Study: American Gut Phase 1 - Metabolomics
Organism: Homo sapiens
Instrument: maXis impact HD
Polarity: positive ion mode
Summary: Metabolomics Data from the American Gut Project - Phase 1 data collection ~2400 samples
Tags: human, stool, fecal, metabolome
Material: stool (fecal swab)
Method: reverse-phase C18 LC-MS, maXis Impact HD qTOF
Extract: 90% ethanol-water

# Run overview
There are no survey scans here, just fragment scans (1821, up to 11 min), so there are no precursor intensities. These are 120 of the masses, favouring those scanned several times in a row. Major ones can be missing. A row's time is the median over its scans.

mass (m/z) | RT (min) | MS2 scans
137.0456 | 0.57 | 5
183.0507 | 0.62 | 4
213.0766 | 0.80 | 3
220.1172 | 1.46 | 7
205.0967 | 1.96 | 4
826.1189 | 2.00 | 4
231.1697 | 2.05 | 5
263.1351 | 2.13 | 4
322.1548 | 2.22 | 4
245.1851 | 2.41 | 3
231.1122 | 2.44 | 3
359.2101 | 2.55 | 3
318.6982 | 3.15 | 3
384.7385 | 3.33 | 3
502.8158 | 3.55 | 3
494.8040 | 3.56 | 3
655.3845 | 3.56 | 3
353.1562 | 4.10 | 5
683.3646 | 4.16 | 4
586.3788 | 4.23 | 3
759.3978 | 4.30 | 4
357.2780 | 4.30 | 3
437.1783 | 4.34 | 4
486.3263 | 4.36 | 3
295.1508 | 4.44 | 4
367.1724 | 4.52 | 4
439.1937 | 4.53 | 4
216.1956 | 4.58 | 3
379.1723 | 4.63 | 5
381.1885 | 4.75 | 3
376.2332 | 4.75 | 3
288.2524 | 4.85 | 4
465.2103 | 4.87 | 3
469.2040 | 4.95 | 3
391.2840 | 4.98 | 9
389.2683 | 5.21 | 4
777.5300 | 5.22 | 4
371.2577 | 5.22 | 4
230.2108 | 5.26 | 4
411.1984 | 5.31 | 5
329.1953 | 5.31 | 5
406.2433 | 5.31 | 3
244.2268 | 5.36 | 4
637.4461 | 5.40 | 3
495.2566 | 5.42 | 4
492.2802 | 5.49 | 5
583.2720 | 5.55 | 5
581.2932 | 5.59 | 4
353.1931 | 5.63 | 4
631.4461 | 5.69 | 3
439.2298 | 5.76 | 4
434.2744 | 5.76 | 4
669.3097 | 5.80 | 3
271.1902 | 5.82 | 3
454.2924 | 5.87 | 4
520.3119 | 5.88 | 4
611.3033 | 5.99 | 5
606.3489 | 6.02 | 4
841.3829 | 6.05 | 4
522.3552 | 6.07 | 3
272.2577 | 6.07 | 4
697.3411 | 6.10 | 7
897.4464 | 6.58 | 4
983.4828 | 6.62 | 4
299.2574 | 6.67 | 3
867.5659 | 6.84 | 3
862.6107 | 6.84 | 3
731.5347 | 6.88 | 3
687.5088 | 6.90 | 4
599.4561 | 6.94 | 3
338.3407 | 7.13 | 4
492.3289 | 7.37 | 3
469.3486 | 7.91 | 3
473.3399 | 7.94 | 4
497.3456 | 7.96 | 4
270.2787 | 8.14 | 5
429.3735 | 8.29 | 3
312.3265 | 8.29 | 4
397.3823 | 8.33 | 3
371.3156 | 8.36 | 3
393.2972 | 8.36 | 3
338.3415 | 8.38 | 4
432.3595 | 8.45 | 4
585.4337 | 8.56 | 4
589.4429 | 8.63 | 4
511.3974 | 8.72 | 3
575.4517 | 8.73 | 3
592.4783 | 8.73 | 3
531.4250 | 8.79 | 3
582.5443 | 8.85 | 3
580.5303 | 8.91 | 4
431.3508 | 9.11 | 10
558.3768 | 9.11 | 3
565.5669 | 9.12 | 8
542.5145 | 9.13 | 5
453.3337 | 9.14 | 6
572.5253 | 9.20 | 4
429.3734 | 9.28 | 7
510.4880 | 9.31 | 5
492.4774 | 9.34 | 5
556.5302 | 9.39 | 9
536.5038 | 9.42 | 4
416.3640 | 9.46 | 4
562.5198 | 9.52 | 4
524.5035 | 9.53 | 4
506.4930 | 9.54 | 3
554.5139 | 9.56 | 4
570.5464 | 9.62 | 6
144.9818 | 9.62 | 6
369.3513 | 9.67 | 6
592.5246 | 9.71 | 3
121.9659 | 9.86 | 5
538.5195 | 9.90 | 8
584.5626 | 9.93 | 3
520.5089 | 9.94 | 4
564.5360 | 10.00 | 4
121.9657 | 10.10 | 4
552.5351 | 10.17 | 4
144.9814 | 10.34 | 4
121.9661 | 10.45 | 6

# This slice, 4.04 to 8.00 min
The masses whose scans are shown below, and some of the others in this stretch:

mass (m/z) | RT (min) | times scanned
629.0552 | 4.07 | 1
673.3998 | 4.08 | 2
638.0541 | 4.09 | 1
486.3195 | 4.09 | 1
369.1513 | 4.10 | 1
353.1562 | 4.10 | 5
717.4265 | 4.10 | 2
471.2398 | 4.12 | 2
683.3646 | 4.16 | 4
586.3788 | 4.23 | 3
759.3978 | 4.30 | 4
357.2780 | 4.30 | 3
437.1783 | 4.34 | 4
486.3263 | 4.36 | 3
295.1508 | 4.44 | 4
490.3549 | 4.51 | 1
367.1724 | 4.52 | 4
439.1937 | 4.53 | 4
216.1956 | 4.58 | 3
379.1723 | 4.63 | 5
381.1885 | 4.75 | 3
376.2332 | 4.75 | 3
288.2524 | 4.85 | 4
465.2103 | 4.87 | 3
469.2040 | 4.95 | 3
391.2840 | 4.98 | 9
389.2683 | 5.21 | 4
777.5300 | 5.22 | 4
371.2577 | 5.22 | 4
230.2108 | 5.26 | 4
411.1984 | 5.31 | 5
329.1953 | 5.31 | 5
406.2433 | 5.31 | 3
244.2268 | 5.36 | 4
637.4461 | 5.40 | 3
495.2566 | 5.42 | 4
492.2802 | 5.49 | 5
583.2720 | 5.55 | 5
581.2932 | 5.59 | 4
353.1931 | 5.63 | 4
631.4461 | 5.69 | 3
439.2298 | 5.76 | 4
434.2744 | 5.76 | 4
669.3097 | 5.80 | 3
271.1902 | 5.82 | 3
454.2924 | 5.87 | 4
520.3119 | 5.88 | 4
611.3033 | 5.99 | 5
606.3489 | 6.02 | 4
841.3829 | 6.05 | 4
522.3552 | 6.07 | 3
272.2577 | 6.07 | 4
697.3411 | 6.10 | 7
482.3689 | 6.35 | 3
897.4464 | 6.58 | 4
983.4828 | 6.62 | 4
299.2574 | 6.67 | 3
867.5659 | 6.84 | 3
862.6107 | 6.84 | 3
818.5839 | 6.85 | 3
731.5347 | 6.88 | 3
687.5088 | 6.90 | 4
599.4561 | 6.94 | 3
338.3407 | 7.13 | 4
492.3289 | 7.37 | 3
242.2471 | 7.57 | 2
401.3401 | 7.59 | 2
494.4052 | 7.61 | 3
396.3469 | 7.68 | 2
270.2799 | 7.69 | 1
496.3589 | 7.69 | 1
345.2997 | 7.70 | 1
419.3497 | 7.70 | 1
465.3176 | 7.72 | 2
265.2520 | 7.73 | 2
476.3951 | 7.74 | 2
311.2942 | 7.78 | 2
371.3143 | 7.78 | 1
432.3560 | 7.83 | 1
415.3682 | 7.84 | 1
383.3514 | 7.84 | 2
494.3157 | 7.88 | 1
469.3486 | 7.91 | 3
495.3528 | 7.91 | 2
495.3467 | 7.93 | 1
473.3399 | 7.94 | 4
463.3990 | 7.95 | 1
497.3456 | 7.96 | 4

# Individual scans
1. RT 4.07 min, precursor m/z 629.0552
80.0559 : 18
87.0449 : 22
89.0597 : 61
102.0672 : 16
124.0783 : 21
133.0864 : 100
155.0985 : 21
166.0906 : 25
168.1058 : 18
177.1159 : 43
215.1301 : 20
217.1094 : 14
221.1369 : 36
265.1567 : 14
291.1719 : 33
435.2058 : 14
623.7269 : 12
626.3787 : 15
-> Low-mass fragments fit 89.0597 C4H9O2+, 87.0449 C4H7O2+.

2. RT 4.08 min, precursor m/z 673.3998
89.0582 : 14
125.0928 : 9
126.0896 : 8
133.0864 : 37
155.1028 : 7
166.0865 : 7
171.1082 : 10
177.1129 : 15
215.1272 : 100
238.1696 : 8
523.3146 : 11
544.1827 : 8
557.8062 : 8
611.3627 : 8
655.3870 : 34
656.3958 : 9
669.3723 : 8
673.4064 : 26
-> Ion formula probably C31H61O15+. This scan alone may not settle the call.
Peak formulas, by exact mass:
- 177.1129 C8H17O4+
- 215.1272 C11H19O4+
- 611.3627 C29H55O13+ (loss of C2H6O2)
- 655.3870 C31H59O14+ (loss of H2O)
- 673.4064 precursor

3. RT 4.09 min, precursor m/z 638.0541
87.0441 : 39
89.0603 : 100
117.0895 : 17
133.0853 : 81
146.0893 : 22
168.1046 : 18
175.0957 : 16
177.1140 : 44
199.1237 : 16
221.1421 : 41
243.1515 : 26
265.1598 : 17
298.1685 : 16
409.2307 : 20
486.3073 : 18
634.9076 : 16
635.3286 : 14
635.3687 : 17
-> Low-mass fragments fit 89.0603 C4H9O2+, 87.0441 C4H7O2+.

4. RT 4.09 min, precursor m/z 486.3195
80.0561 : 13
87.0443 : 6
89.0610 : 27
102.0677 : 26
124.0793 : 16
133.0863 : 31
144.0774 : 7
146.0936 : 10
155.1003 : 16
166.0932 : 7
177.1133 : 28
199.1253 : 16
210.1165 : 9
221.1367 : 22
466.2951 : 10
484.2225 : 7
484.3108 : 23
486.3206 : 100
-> Ion formula probably C29H44NO5+. This scan alone may not settle the call.

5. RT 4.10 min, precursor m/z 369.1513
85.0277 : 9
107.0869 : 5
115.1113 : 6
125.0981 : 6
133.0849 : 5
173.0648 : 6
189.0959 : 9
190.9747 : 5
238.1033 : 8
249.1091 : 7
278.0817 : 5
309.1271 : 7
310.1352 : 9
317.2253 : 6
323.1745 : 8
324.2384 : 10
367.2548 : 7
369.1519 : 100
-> Ion formula probably C16H26NaO8+.

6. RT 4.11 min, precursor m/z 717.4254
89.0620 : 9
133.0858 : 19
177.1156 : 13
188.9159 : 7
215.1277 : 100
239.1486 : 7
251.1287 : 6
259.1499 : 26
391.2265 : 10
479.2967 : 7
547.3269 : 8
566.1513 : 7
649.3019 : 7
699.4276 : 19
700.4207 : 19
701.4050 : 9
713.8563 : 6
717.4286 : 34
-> Ion formula probably C33H65O16+.
Peak formulas, by exact mass:
- 215.1277 C11H19O4+
- 239.1486 C10H23O6+
- 251.1287 C14H19O4+
- 391.2265 C26H31O3+
- 717.4286 precursor

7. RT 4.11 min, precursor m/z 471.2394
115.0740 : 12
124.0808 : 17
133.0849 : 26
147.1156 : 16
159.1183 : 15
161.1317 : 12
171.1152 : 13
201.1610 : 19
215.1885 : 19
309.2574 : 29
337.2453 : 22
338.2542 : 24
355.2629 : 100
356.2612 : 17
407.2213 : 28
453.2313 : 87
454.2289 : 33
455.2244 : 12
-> The ion is C24H39O7S+. Much of the strong signal is not assigned to this ion.

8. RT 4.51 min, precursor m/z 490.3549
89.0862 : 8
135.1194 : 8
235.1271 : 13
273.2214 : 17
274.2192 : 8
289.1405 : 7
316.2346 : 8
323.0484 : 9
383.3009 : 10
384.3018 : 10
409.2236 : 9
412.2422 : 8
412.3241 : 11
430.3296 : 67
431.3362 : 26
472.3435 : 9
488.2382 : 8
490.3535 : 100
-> Ion formula probably C29H48NO5+. This scan alone may not settle the call.
Peak formulas, by exact mass:
- 273.2214 C19H29O+
- 384.3018 C26H40O2+•
- 430.3296 C27H44NO3+ (loss of C2H4O2)
- 431.3362 C27H45NO3+•
- 472.3435 C29H46NO4+ (loss of H2O)
- 490.3535 precursor

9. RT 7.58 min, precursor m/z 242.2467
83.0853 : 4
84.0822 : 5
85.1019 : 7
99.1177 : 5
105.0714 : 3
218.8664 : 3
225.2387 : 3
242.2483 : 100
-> Ion formula probably C15H32NO+.
Peak formulas, by exact mass:
- 83.0853 C6H11+
- 85.1019 C6H13+
- 99.1177 C7H15+
- 242.2483 precursor

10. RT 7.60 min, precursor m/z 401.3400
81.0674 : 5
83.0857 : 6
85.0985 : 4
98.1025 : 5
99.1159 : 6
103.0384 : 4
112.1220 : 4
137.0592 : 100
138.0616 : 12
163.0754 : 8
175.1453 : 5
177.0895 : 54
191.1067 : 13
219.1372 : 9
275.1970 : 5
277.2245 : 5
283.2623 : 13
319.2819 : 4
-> The ion is C27H45O2+. This scan alone may not settle the call.
Peak formulas, by exact mass:
- 83.0857 C6H11+
- 99.1159 C7H15+
- 137.0592 C8H9O2+
- 163.0754 C10H11O2+
- 191.1067 C12H15O2+
- 219.1372 C14H19O2+
- 283.2623 C18H35O2+
Chance of each structure for C27H44O2 [M+H]+:
- 0.26 CC(C)=CCCC(C)CCCC(C)CCCC1(C)CCc2cc(O)cc(C)c2O1
- 0.09 Cc1cc(O)cc2c1OC(C)(C=CCC(C)CCCC(C)CCCC(C)C)CC2
- 0.08 CC(=CCCC(C)CCCC1(C)CCc2cc(O)cc(C)c2O1)CCCC(C)C
- 0.07 CC(=CCCC1(C)CCc2cc(O)cc(C)c2O1)CCCC(C)CCCC(C)C
- 0.50 other

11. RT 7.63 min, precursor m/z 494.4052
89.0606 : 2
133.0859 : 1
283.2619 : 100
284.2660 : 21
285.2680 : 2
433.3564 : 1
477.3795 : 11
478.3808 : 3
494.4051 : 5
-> The ion is C26H56NO7+. Much of the strong signal is not assigned to this ion.

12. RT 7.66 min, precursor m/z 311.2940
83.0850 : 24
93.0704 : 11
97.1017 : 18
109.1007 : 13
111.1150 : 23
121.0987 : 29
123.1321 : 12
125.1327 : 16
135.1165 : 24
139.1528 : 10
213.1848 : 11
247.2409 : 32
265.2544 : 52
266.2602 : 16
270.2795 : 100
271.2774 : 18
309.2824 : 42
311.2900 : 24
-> The ion is C20H39O2+.

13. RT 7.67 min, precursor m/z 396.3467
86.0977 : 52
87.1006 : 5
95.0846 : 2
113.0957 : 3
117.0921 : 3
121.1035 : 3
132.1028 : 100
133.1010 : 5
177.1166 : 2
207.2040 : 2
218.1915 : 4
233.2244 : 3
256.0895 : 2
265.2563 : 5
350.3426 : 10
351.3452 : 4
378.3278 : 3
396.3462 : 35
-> A weak lead: FA 18:1 amide of leucine, C24H45NO3, [M+H]+. This scan alone may not settle the call.
Peak formulas, by exact mass:
- 132.1028 C6H14NO2+
- 350.3426 C23H44NO+ (loss of CH2O2)
- 396.3462 precursor

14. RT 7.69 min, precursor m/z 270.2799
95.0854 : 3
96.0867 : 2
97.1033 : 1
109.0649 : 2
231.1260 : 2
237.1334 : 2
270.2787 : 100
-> Ion formula probably C17H36NO+. This scan alone may not settle the call.

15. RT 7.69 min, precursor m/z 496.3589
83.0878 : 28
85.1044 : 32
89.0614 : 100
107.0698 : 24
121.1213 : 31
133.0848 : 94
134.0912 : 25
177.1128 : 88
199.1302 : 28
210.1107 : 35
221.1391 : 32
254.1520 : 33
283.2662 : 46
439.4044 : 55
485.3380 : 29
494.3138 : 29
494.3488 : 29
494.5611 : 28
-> Ion formula probably C28H50NO6+. This scan alone may not settle the call.

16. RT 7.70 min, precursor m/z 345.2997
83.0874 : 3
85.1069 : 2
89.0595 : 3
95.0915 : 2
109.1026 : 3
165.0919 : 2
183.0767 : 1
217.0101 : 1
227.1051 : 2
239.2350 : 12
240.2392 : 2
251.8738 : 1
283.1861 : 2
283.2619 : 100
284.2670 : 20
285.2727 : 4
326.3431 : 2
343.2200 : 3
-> Tentatively 2-(2-hydroxyethoxy)ethyl hexadecanoate, CCCCCCCCCCCCCCCC(=O)OCCOCCO or a related isomer (C20H40O4, [M+H]+). Likely class: Fatty Acyls. This scan alone may not settle the call.
Peak formulas, by exact mass:
- 283.2619 C18H35O2+ (loss of C2H6O2)

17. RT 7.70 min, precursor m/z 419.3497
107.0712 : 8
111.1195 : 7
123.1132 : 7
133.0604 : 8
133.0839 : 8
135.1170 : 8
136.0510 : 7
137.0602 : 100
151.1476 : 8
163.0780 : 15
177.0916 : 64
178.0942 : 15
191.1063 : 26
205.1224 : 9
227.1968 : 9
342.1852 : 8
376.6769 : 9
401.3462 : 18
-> C27H47O3+; most likely C27H46O3 as [M+H]+. No structure assigned. Likely class: Prenol lipids.
Peak formulas, by exact mass:
- 107.0712 C4H11O3+
- 135.1170 C10H15+
- 137.0602 C8H9O2+
- 151.1476 C11H19+
- 177.0916 C11H13O2+
- 191.1063 C12H15O2+
- 205.1224 C13H17O2+
Chance of each structure for C27H46O3 [M+H]+:
- 0.49 Cc1cc(O)cc2c1OC(C)(CCCC(C)CCCC(C)CCCC(C)CO)CC2
- 0.51 other

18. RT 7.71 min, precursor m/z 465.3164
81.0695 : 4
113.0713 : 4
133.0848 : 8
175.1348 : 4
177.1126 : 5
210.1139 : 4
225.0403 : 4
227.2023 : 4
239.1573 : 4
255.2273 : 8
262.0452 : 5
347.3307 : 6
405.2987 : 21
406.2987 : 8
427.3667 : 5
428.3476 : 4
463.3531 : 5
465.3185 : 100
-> Ion formula probably C25H46NaO6+. This scan alone may not settle the call.

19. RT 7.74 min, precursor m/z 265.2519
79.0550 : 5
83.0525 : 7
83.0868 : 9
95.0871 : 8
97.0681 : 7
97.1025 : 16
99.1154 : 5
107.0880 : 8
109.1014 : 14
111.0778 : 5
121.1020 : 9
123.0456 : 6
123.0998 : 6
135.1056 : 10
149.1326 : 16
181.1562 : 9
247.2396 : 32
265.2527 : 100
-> The ion is C18H33O+. This scan alone may not settle the call.

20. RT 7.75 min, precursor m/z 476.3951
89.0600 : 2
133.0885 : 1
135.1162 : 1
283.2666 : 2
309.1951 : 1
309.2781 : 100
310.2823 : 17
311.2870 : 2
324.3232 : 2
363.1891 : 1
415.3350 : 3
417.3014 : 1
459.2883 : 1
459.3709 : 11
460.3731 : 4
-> Ion formula probably C26H54NO6+. This scan alone may not settle the call. Much of the strong signal is not assigned to this ion.

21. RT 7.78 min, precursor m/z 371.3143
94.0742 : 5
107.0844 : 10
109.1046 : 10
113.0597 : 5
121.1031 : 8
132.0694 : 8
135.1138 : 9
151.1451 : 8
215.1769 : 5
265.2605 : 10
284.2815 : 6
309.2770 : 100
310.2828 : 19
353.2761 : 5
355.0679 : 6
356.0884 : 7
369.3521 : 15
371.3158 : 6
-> Ion formula probably C22H43O4+.
Peak formulas, by exact mass:
- 113.0597 C6H9O2+
- 309.2770 C20H37O2+ (loss of C2H6O2)
- 371.3158 precursor

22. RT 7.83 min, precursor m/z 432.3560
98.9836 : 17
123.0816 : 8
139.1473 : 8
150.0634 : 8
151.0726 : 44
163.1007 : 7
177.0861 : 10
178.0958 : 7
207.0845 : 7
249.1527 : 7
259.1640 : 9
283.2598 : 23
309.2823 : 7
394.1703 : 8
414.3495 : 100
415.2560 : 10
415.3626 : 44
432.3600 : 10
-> Ion formula probably C26H46N3O2+. This scan alone may not settle the call.

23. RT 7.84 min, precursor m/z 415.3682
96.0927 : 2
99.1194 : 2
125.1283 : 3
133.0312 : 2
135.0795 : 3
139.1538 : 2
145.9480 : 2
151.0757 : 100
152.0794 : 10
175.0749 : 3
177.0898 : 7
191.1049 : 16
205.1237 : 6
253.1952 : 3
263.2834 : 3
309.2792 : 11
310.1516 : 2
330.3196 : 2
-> Ranked ion formulas (unconfirmed): C25H52O2P+ 0.08.

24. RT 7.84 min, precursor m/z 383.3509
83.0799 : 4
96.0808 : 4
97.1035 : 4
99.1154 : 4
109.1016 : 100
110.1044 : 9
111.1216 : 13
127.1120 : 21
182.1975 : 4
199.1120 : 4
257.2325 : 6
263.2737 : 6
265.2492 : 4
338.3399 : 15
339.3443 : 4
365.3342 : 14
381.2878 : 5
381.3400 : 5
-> The ion is C24H47O3+. This scan alone may not settle the call.
Peak formulas, by exact mass:
- 109.1016 C8H13+
- 127.1120 C8H15O+
- 263.2737 C19H35+

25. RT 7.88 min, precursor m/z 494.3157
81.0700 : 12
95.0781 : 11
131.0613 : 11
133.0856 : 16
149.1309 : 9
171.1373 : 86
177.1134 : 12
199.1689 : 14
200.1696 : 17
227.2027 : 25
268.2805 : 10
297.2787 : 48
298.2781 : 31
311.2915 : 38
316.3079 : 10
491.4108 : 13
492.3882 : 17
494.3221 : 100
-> Low-mass fragments fit 81.0700 C6H9+.

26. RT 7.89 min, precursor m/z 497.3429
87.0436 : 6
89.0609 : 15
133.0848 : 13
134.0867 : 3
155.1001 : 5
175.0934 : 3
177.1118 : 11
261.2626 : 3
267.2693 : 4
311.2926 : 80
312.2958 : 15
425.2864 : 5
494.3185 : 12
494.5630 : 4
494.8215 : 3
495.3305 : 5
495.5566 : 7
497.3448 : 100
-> Ion formula probably C26H50NaO7+.
Peak formulas, by exact mass:
- 87.0436 C4H7O2+
- 267.2693 C18H35O+
- 311.2926 C20H39O2+
- 425.2864 C22H42NaO6+ (loss of C4H8O)
- 497.3448 precursor

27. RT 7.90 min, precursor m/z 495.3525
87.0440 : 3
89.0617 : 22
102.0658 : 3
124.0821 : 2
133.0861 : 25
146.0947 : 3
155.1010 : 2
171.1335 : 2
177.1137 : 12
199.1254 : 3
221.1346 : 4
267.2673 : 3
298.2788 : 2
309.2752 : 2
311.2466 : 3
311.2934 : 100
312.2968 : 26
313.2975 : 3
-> Ion formula probably C24H52N2O6P+. This scan alone may not settle the call.
Peak formulas, by exact mass:
- 311.2934 C20H39O2+

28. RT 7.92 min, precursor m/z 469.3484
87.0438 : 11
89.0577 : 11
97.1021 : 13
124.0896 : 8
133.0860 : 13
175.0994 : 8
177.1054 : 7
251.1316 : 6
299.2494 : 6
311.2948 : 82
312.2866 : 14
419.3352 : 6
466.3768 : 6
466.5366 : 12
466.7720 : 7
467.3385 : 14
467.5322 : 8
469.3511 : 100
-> Low-mass fragments fit 97.1021 C7H13+, 87.0438 C4H7O2+.

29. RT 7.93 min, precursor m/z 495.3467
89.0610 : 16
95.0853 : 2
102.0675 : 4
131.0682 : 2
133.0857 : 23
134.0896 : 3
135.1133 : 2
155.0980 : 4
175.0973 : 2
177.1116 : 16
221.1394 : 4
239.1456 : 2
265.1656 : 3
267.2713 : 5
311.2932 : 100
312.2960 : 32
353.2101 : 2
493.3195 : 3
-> Ion formula probably C30H48NaO4+. Another ion of the same compound would help confirm this.
Peak formulas, by exact mass:
- 311.2932 C20H39O2+

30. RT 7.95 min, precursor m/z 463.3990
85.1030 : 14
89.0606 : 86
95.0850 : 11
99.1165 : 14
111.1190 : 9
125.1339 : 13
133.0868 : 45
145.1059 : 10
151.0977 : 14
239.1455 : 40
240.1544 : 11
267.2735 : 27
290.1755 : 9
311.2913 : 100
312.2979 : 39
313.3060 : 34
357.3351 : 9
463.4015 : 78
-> The ion is C26H55O6+. This scan alone may not settle the call.

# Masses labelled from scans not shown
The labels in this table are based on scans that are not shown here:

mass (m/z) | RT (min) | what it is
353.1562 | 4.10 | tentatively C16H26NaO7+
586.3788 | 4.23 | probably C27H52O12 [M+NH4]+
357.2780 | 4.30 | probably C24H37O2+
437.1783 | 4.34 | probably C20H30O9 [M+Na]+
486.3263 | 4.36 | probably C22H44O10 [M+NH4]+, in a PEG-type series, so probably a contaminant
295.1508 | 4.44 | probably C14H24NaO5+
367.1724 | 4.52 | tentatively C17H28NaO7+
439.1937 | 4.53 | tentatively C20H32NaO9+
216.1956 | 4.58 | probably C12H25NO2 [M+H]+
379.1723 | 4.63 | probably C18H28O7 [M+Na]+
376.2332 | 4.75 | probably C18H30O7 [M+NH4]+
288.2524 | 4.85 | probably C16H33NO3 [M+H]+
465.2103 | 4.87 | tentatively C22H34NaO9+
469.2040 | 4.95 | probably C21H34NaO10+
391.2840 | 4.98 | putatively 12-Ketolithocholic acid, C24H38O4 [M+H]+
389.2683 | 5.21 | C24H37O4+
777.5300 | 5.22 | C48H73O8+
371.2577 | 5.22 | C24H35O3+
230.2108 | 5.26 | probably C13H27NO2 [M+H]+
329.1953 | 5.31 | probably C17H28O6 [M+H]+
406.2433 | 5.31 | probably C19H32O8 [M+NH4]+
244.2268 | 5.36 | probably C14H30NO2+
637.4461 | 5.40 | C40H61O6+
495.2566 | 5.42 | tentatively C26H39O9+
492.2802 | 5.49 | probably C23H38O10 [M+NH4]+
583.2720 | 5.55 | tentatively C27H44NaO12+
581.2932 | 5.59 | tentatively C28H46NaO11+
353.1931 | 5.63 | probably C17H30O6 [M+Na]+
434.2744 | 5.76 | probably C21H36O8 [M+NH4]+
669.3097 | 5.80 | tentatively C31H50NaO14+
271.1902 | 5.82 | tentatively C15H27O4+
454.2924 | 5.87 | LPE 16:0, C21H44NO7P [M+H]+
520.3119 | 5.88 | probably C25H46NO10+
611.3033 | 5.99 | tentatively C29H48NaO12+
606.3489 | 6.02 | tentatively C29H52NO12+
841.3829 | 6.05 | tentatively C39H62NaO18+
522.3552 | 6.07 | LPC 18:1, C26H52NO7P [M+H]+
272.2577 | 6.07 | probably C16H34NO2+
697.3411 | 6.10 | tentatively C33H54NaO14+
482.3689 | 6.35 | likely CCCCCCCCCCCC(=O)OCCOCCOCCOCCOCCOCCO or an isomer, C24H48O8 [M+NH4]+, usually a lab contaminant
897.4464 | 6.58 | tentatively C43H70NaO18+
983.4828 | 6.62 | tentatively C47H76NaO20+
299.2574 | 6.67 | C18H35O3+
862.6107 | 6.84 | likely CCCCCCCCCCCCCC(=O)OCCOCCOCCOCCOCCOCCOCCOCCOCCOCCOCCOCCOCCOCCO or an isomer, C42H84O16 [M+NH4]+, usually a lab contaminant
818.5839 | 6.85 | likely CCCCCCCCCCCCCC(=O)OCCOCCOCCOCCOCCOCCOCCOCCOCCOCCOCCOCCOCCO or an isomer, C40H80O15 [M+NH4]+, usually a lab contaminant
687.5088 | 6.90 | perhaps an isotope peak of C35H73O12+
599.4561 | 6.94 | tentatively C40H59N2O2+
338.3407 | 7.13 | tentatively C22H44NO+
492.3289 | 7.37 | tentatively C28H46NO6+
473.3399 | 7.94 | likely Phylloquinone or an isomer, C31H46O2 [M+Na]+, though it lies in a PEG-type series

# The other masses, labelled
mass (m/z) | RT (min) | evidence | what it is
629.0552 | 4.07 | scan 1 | unknown
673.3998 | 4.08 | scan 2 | tentatively C31H61O15+, in a PEG-type series, so probably a contaminant
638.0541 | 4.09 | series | probably an ethoxylated polymer, one of a series with steps of C2H4O
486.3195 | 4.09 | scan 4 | tentatively C29H44NO5+
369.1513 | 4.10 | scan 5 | tentatively C16H26NaO8+
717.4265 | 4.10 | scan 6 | tentatively C33H65O16+, in a PEG-type series, so probably a contaminant
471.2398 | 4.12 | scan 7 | probably C24H39O7S+ (the spectrum may be mixed)
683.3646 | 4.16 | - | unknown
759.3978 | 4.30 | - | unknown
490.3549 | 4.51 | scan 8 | tentatively C29H48NO5+
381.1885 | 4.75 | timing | probably [M+Na]+ of the molecule that gives 376.2332 (C18H30O7)
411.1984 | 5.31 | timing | probably [M+Na]+ of the molecule that gives 406.2433 (C19H32O8)
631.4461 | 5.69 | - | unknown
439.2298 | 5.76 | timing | probably [M+Na]+ of the molecule that gives 434.2744 (C21H36O8)
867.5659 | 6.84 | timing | probably [M+Na]+ of the molecule that gives 862.6107 (C42H84O16), usually a lab contaminant
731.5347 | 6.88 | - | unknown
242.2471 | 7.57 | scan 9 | tentatively C15H32NO+
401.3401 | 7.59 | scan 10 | probably C27H45O2+
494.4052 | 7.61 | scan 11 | probably C26H56NO7+ (the spectrum may be mixed)
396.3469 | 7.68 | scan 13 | tentatively FA 18:1 amide of leucine, C24H45NO3 [M+H]+
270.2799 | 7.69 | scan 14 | tentatively C17H36NO+
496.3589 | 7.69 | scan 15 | tentatively C28H50NO6+
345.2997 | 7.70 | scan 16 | tentatively 2-(2-hydroxyethoxy)ethyl hexadecanoate or an isomer, C20H40O4 [M+H]+, usually a lab contaminant
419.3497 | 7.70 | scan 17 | probably C27H46O3 [M+H]+
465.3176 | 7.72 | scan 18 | tentatively C25H46NaO6+
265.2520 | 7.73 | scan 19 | probably C18H33O+
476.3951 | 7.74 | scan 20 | tentatively C26H54NO6+ (the spectrum may be mixed)
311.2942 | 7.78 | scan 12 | probably C20H39O2+
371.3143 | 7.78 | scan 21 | tentatively C22H43O4+
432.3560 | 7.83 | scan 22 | tentatively C26H46N3O2+
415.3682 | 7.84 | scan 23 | unknown
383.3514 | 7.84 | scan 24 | probably C24H47O3+
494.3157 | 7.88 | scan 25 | unknown
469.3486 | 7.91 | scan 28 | unknown
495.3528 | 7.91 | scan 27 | tentatively C24H52N2O6P+
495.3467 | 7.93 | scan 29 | tentatively C30H48NaO4+
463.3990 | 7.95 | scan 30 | probably C26H55O6+
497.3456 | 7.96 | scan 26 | tentatively C26H50NaO7+

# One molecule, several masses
- At 4.75 min, 2 masses probably come from one molecule, C18H30O7: 376.2332 [M+NH4]+ and 381.1885 [M+Na]+.
- At 5.31 min, 2 masses probably come from one molecule, C19H32O8: 406.2433 [M+NH4]+ and 411.1984 [M+Na]+.
- At 5.76 min, 2 masses probably come from one molecule, C21H36O8: 434.2744 [M+NH4]+ and 439.2298 [M+Na]+.
- At 6.84 min, 2 masses probably come from one molecule, likely CCCCCCCCCCCCCC(=O)OCCOCCOCCOCCOCCOCCOCCOCCOCCOCCOCCOCCOCCOCCO or an isomer (C42H84O16), usually a lab contaminant: 862.6107 [M+NH4]+ and 867.5659 [M+Na]+.